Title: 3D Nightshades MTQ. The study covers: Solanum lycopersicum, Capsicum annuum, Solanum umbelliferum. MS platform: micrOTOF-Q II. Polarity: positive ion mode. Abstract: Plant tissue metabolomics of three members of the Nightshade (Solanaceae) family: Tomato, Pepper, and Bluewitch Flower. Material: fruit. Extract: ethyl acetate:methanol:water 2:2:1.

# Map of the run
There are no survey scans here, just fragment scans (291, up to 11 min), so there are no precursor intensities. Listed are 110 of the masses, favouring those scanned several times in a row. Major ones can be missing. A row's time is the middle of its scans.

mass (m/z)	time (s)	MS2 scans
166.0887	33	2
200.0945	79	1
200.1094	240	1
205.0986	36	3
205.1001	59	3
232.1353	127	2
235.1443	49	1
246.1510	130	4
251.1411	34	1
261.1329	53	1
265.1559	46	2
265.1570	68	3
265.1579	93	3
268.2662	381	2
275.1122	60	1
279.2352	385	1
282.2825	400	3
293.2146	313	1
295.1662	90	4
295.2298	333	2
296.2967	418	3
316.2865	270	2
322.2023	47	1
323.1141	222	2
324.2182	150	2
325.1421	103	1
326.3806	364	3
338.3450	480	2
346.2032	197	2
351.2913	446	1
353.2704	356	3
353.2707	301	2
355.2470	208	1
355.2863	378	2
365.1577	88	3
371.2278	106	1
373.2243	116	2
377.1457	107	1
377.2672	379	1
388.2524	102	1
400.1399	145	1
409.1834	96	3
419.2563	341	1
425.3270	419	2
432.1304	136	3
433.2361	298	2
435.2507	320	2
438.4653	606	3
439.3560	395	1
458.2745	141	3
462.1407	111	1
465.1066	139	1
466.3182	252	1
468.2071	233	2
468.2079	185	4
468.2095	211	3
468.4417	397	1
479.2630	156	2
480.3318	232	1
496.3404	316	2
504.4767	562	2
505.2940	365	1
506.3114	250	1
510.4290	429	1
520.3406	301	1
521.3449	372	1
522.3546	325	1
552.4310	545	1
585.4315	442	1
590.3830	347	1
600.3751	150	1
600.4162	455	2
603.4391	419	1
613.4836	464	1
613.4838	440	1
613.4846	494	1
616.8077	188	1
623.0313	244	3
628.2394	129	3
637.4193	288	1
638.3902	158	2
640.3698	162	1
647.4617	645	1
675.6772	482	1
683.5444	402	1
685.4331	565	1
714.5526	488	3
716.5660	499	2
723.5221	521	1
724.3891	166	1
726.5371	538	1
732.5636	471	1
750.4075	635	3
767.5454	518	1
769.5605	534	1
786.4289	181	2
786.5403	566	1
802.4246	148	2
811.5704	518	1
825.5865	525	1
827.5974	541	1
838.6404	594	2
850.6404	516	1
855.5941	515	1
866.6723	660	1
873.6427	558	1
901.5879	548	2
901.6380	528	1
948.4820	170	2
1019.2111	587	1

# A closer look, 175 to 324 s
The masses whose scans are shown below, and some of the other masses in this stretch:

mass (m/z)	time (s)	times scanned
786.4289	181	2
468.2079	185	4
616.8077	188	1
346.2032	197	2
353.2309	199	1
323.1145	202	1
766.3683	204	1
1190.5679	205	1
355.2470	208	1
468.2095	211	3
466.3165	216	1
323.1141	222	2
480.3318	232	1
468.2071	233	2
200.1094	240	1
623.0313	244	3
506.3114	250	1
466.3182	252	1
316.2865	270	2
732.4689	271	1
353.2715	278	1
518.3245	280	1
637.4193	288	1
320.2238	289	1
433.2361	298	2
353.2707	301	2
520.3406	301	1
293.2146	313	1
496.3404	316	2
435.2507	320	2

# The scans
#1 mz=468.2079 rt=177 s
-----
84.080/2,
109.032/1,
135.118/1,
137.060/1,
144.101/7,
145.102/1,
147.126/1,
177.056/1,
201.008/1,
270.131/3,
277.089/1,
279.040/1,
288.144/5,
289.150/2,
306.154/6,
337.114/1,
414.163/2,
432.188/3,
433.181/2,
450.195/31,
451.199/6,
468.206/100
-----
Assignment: Best ion formula, uncertain: C19H34NO12+.
Assigned peaks: 468.206 = C19H34NO12+ (precursor) | 450.195 = C19H32NO11+ loss of H2O | 432.188 = C19H30NO10+ loss of 2 H2O | 414.163 = C15H28NO12+ loss of C4H6 | 306.154 = C13H24NO7+ loss of C6H10O5 | 288.144 = C13H22NO6+ loss of C6H12O6 | 144.101 = C7H14NO2+ | 137.060 = C8H9O2+ | 84.080 = C5H10N+

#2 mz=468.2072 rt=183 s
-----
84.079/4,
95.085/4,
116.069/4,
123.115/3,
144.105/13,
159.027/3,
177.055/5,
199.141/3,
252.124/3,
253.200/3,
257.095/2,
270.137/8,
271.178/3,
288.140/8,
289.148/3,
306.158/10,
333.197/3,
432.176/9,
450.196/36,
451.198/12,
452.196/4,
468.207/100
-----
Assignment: Best ion formula, uncertain: C19H34NO12+.
Assigned peaks: 468.207 = C19H34NO12+ (precursor) | 450.196 = C19H32NO11+ loss of H2O | 306.158 = C13H24NO7+ loss of C6H10O5 | 270.137 = C13H20NO5+ loss of C6H14O7 | 252.124 = C13H18NO4+ | 177.055 = C10H9O3+ | 95.085 = C7H11+

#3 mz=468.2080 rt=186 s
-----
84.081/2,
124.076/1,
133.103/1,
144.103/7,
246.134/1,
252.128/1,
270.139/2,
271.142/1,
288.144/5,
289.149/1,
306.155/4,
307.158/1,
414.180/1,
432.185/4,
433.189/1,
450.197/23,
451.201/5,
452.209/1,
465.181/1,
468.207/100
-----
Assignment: Best ion formula, uncertain: C19H34NO12+.
Assigned peaks: 468.207 = C19H34NO12+ (precursor) | 450.197 = C19H32NO11+ loss of H2O | 432.185 = C19H30NO10+ loss of 2 H2O | 306.155 = C13H24NO7+ loss of C6H10O5 | 288.144 = C13H22NO6+ loss of C6H12O6 | 246.134 = C11H20NO5+ | 144.103 = C7H14NO2+ | 84.081 = C5H10N+

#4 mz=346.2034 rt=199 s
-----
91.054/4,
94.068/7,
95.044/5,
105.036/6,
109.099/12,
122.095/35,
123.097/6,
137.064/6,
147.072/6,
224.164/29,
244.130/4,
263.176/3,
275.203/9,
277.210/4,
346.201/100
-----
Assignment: Ion formula C20H28NO4+; adduct and structure open. Likely class: Benzene and substituted derivatives. This scan alone may not settle the call.
Assigned peaks: 346.201 = C20H28NO4+ (precursor) | 275.203 = C18H27O2+ loss of C2HNO2 | 224.164 = C13H22NO2+ loss of C7H6O2 | 122.095 = C8H12N+ | 105.036 = C7H5O+ | 91.054 = C7H7+

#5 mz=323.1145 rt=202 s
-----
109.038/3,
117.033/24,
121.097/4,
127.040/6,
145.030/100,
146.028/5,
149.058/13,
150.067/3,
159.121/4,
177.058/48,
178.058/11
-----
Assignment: Tentatively COc1cc(C=CC(=O)OC2C(C)OC(O)C(O)C2O)ccc1O or a related isomer (C16H20O8, [M+H-H2O]+). Likely class: Cinnamic acids and derivatives.
Ranked candidates for C16H20O8 [M+H-H2O]+: COc1cc(C=CC(=O)OC2C(C)OC(O)C(O)C2O)ccc1O, p=0.40 | COc1cc(C=CC(=O)OC2C(O)C(C)OC(O)C2O)ccc1O, p=0.06 | COc1cc(C=CC(=O)OC2C(O)OC(C)C(O)C2O)ccc1O, p=0.06 | none of these, p=0.48
Assigned peaks: 145.030 = C9H5O2+ loss of C7H14O5 | 127.040 = C6H7O3+ loss of C10H12O4 | 117.033 = C8H5O+

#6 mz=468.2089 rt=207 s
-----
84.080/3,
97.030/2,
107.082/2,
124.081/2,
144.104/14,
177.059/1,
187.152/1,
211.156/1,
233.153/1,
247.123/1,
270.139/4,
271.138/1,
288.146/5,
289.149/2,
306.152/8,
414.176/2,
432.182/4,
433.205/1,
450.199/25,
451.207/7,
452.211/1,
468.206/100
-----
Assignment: Best ion formula, uncertain: C19H34NO12+.
Assigned peaks: 468.206 = C19H34NO12+ (precursor) | 450.199 = C19H32NO11+ loss of H2O | 414.176 = C19H28NO9+ loss of 3 H2O | 306.152 = C13H24NO7+ loss of C6H10O5 | 288.146 = C13H22NO6+ loss of C6H12O6 | 271.138 = C10H23O8+ loss of C9H11NO4 | 233.153 = C15H21O2+ | 144.104 = C7H14NO2+ | 97.030 = C5H5O2+ | 84.080 = C5H10N+

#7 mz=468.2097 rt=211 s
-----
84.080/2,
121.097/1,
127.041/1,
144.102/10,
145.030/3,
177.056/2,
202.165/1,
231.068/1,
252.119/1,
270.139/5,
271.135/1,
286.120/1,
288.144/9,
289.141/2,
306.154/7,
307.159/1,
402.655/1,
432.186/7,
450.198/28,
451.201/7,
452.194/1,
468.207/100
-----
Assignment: Best ion formula, uncertain: C19H34NO12+.
Assigned peaks: 468.207 = C19H34NO12+ (precursor) | 450.198 = C19H32NO11+ loss of H2O | 432.186 = C19H30NO10+ loss of 2 H2O | 306.154 = C13H24NO7+ loss of C6H10O5 | 289.141 = C17H21O4+ | 288.144 = C13H22NO6+ loss of C6H12O6 | 271.135 = C17H19O3+ | 177.056 = C10H9O3+ | 145.030 = C9H5O2+ | 144.102 = C7H14NO2+ | 127.041 = C6H7O3+ | 84.080 = C5H10N+

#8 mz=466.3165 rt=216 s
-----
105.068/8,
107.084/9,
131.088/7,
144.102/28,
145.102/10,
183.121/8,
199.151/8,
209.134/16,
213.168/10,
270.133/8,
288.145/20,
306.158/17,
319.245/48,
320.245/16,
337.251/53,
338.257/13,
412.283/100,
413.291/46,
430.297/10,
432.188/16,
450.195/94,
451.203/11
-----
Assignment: Tentatively glycocholic acid, CC(CCC(=O)NCC(=O)O)C1CCC2C3C(O)CC4CC(O)CCC4(C)C3CC(O)C12C or a related isomer (C26H43NO6, [M+H]+). Likely class: Steroids and steroid derivatives.
Assigned peaks: 430.297 = C26H40NO4+ loss of 2 H2O | 413.291 = C23H41O6+ loss of C3H3N | 337.251 = C24H33O+ | 320.245 = C16H34NO5+ loss of C10H10O | 288.145 = C13H22NO6+ loss of C13H22 | 270.133 = C13H20NO5+ loss of C13H24O | 209.134 = C16H17+ | 199.151 = C15H19+ | 145.102 = C11H13+ | 144.102 = C7H14NO2+ | 107.084 = C8H11+ | 105.068 = C8H9+

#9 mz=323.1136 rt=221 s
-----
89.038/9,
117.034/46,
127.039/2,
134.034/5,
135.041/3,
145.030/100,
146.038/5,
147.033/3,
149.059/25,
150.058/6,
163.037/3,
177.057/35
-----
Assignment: Tentatively COc1cc(C=CC(=O)OC2C(C)OC(O)C(O)C2O)ccc1O or a related isomer (C16H20O8, [M+H-H2O]+). Likely class: Cinnamic acids and derivatives.
Ranked candidates for C16H20O8 [M+H-H2O]+: COc1cc(C=CC(=O)OC2C(C)OC(O)C(O)C2O)ccc1O, p=0.40 | COc1cc(C=CC(=O)OC2C(O)C(C)OC(O)C2O)ccc1O, p=0.06 | COc1cc(C=CC(=O)OC2C(O)OC(C)C(O)C2O)ccc1O, p=0.06 | none of these, p=0.48
Assigned peaks: 177.057 = C10H9O3+ loss of C6H10O4 | 149.059 = C9H9O2+ loss of C7H10O5 | 145.030 = C9H5O2+ loss of C7H14O5 | 117.034 = C8H5O+ | 89.038 = C7H5+

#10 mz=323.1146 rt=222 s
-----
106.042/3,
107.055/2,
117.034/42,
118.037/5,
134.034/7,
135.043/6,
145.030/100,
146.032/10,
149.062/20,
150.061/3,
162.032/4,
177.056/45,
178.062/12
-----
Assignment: Tentatively COc1cc(C=CC(=O)OC2C(C)OC(O)C(O)C2O)ccc1O or a related isomer (C16H20O8, [M+H-H2O]+). Likely class: Cinnamic acids and derivatives.
Ranked candidates for C16H20O8 [M+H-H2O]+: COc1cc(C=CC(=O)OC2C(C)OC(O)C(O)C2O)ccc1O, p=0.40 | COc1cc(C=CC(=O)OC2C(O)C(C)OC(O)C2O)ccc1O, p=0.06 | COc1cc(C=CC(=O)OC2C(O)OC(C)C(O)C2O)ccc1O, p=0.06 | none of these, p=0.48
Assigned peaks: 177.056 = C10H9O3+ loss of C6H10O4 | 149.062 = C9H9O2+ loss of C7H10O5 | 145.030 = C9H5O2+ loss of C7H14O5 | 135.043 = C8H7O2+ loss of C8H12O5 | 117.034 = C8H5O+

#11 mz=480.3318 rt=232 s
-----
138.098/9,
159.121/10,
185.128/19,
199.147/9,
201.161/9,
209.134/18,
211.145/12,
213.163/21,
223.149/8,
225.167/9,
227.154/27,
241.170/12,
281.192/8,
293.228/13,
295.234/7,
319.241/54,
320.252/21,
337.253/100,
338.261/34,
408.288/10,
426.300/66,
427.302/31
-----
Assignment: Likely Ala-CA, CC(NC(=O)CCC(C)C1CCC2C3C(O)CC4CC(O)CCC4(C)C3CC(O)C12C)C(=O)O or a close isomer (C27H45NO6, [M+H]+). Likely class: Steroids and steroid derivatives. This scan alone may not settle the call.
Ranked candidates for C27H45NO6 [M+H]+: Ala-CA, CC(NC(=O)CCC(C)C1CCC2C3C(O)CC4CC(O)CCC4(C)C3CC(O)C12C)C(=O)O, p=0.32 | Cholylsarcosine, CC(CCC(=O)N(C)CC(=O)O)C1CCC2C3C(O)CC4CC(O)CCC4(C)C3CC(O)C12C, p=0.10 | CC(CCC(=O)NCCC(=O)O)C1CCC2C3C(O)CC4CC(O)CCC4(C)C3CC(O)C12C, p=0.07 | none of these, p=0.51
Assigned peaks: 426.300 = C27H40NO3+ loss of 3 H2O | 337.253 = C24H33O+ | 319.241 = C24H31+ | 225.167 = C17H21+ | 223.149 = C17H19+ | 213.163 = C16H21+ | 209.134 = C16H17+ | 199.147 = C15H19+

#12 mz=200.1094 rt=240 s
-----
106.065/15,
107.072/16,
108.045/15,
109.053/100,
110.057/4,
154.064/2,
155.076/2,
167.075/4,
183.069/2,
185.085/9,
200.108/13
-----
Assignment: Tentatively 3-(4-methylanilino)phenol, Cc1ccc(Nc2cccc(O)c2)cc1 or a related isomer (C13H13NO, [M+H]+). Likely class: Benzene and substituted derivatives.
Assigned peaks: 200.108 = C13H14NO+ (precursor) | 108.045 = C6H6NO+ loss of C7H8 | 106.065 = C7H8N+ loss of C6H6O

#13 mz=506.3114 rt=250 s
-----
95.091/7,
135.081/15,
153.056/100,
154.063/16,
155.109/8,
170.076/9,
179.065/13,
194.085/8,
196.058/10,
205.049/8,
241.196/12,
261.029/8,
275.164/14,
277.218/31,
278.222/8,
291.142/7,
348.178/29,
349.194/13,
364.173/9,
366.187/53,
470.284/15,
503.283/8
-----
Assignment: Best ion formula, uncertain: C28H44NO7+.
Assigned peaks: 364.173 = C19H26NO6+ loss of C9H18O | 348.178 = C19H26NO5+ loss of C9H18O2 | 291.142 = C13H23O7+ | 277.218 = C18H29O2+ | 275.164 = C17H23O3+ | 241.196 = C18H25+ | 205.049 = C11H9O4+ | 155.109 = C9H15O2+ | 153.056 = C8H9O3+ | 135.081 = C9H11O+

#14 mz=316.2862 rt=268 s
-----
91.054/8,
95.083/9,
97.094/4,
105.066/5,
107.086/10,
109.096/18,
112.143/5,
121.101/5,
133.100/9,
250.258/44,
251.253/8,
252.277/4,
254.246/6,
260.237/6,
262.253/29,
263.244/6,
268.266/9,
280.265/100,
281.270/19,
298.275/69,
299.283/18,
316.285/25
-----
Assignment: Best ion formula, uncertain: C18H38NO3+.
Assigned peaks: 316.285 = C18H38NO3+ (precursor) | 298.275 = C18H36NO2+ loss of H2O | 280.265 = C18H34NO+ loss of 2 H2O | 268.266 = C17H34NO+ loss of CH4O2 | 262.253 = C18H32N+ loss of 3 H2O | 254.246 = C16H32NO+ loss of C2H6O2 | 133.100 = C10H13+ | 121.101 = C9H13+ | 107.086 = C8H11+ | 91.054 = C7H7+

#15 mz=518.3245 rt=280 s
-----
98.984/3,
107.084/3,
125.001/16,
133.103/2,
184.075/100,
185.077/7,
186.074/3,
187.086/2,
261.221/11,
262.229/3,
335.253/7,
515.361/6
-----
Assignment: C26H49NO7P+; most likely C26H48NO7P as [M+H]+. No structure assigned. Likely class: Glycerophospholipids. This scan alone may not settle the call.
Assigned peaks: 261.221 = C18H29O+ | 125.001 = C2H6O4P+

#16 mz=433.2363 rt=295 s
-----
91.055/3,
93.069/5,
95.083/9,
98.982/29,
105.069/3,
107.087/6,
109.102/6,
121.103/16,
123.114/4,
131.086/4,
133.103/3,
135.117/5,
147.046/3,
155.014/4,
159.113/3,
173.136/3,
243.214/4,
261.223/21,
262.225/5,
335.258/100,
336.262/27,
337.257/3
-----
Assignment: Tentatively the lipid LPA 18:3 (C21H37O7P, [M+H]+).
Assigned peaks: 335.258 = C21H35O3+ loss of H3PO4 | 261.223 = C18H29O+ loss of C3H9O6P | 243.214 = C18H27+ | 135.117 = C10H15+ | 131.086 = C10H11+ | 121.103 = C9H13+ | 109.102 = C8H13+ | 107.087 = C8H11+ | 93.069 = C7H9+

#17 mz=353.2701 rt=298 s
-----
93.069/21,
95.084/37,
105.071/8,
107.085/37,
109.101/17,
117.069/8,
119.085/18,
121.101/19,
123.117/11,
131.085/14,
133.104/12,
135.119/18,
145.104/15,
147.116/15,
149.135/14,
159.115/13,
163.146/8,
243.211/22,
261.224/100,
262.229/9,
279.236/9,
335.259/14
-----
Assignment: Tentatively the lipid MG 18:3 (C21H36O4, [M+H]+).
Assigned peaks: 335.259 = C21H35O3+ loss of H2O | 261.224 = C18H29O+ loss of C3H8O3 | 243.211 = C18H27+ | 149.135 = C11H17+ | 147.116 = C11H15+ | 135.119 = C10H15+ | 131.085 = C10H11+ | 123.117 = C9H15+ | 121.101 = C9H13+ | 119.085 = C9H11+ | 117.069 = C9H9+ | 109.101 = C8H13+ | 107.085 = C8H11+ | 105.071 = C8H9+ | 95.084 = C7H11+ | 93.069 = C7H9+

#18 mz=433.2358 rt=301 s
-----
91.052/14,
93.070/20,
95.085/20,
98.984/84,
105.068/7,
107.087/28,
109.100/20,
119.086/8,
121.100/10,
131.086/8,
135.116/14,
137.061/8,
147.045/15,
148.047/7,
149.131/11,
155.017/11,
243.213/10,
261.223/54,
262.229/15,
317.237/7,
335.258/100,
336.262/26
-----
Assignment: C21H38O7P+; most likely C21H37O7P as [M+H]+. No structure assigned. Likely class: Glycerophospholipids.
Assigned peaks: 335.258 = C21H35O3+ loss of H3PO4 | 261.223 = C18H29O+ loss of C3H9O6P | 243.213 = C18H27+ | 149.131 = C11H17+ | 147.045 = C9H7O2+ | 137.061 = C8H9O2+ | 135.116 = C10H15+ | 131.086 = C10H11+ | 121.100 = C9H13+ | 119.086 = C9H11+ | 109.100 = C8H13+ | 107.087 = C8H11+ | 105.068 = C8H9+ | 98.984 = H4O4P+ | 95.085 = C7H11+ | 93.070 = C7H9+

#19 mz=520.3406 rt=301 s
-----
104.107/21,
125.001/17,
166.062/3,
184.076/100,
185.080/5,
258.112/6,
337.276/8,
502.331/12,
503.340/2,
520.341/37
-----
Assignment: C26H51NO7P+; most likely C26H50NO7P as [M+H]+. No structure assigned. Likely class: Glycerophospholipids.
Assigned peaks: 520.341 = C26H51NO7P+ (precursor) | 502.331 = C26H49NO6P+ loss of H2O | 337.276 = C21H37O3+ loss of C5H14NO4P | 125.001 = C2H6O4P+ | 104.107 = C5H14NO+

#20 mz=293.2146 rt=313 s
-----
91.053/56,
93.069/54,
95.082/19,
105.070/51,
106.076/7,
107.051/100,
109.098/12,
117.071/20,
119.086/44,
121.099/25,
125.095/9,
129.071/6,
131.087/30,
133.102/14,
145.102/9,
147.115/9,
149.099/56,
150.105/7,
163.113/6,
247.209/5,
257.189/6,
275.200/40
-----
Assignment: Best ion formula, uncertain: C18H29O3+. This scan alone may not settle the call.
Assigned peaks: 275.200 = C18H27O2+ loss of H2O | 257.189 = C18H25O+ loss of 2 H2O | 247.209 = C17H27O+ loss of CH2O2 | 163.113 = C11H15O+ loss of C7H14O2 | 145.102 = C11H13+ loss of C7H16O3 | 133.102 = C10H13+ loss of C8H16O3 | 131.087 = C10H11+ loss of C8H18O3 | 129.071 = C10H9+ | 125.095 = C8H13O+ loss of C10H16O2 | 119.086 = C9H11+ loss of C9H18O3 | 117.071 = C9H9+ loss of C9H20O3 | 107.051 = C7H7O+ loss of C11H22O2 | 105.070 = C8H9+ loss of C10H20O3 | 93.069 = C7H9+ | 91.053 = C7H7+

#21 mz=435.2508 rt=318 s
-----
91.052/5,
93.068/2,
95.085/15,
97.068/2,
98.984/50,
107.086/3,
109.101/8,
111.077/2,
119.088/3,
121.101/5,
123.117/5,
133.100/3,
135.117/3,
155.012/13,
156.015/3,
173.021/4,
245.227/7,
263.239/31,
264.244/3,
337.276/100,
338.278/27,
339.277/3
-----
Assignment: Tentatively the lipid LPA 18:2 (C21H39O7P, [M+H]+). This scan alone may not settle the call.
Assigned peaks: 337.276 = C21H37O3+ loss of H3PO4 | 263.239 = C18H31O+ loss of C3H9O6P | 245.227 = C18H29+ | 123.117 = C9H15+ | 121.101 = C9H13+ | 109.101 = C8H13+ | 98.984 = H4O4P+ | 95.085 = C7H11+

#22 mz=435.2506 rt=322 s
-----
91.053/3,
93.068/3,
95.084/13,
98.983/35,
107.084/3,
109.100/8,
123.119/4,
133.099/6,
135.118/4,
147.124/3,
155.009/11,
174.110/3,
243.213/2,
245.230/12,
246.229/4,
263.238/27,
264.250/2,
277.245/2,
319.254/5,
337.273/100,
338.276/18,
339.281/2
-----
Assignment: Tentatively the lipid LPA 18:2 (C21H39O7P, [M+H]+). This scan alone may not settle the call.
Assigned peaks: 337.273 = C21H37O3+ loss of H3PO4 | 263.238 = C18H31O+ loss of C3H9O6P | 155.009 = C3H8O5P+ | 109.100 = C8H13+ | 98.983 = H4O4P+

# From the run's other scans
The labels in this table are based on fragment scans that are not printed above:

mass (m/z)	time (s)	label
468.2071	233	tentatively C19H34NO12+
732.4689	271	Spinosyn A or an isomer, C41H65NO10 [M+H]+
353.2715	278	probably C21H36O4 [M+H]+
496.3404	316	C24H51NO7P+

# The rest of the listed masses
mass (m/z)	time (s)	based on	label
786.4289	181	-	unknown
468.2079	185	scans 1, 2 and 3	tentatively C19H34NO12+
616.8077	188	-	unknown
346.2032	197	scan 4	probably C20H28NO4+
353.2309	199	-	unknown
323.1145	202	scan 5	tentatively COc1cc(C=CC(=O)OC2C(C)OC(O)C(O)C2O)ccc1O or an isomer, C16H20O8 [M+H-H2O]+
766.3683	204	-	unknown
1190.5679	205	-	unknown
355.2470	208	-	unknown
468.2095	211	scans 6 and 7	tentatively C19H34NO12+
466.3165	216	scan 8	tentatively glycocholic acid or an isomer, C26H43NO6 [M+H]+
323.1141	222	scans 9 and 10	tentatively COc1cc(C=CC(=O)OC2C(C)OC(O)C(O)C2O)ccc1O or an isomer, C16H20O8 [M+H-H2O]+
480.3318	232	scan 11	likely Ala-CA or an isomer, C27H45NO6 [M+H]+
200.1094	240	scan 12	tentatively 3-(4-methylanilino)phenol or an isomer, C13H13NO [M+H]+
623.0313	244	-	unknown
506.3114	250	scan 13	tentatively C28H44NO7+
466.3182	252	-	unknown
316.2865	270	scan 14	tentatively C18H38NO3+
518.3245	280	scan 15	probably C26H48NO7P [M+H]+
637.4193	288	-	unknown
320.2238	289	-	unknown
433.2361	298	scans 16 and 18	tentatively LPA 18:3, C21H37O7P [M+H]+
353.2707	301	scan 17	tentatively MG 18:3, C21H36O4 [M+H]+
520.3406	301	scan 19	probably C26H50NO7P [M+H]+
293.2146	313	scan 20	tentatively C18H29O3+
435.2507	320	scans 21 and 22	tentatively LPA 18:2, C21H39O7P [M+H]+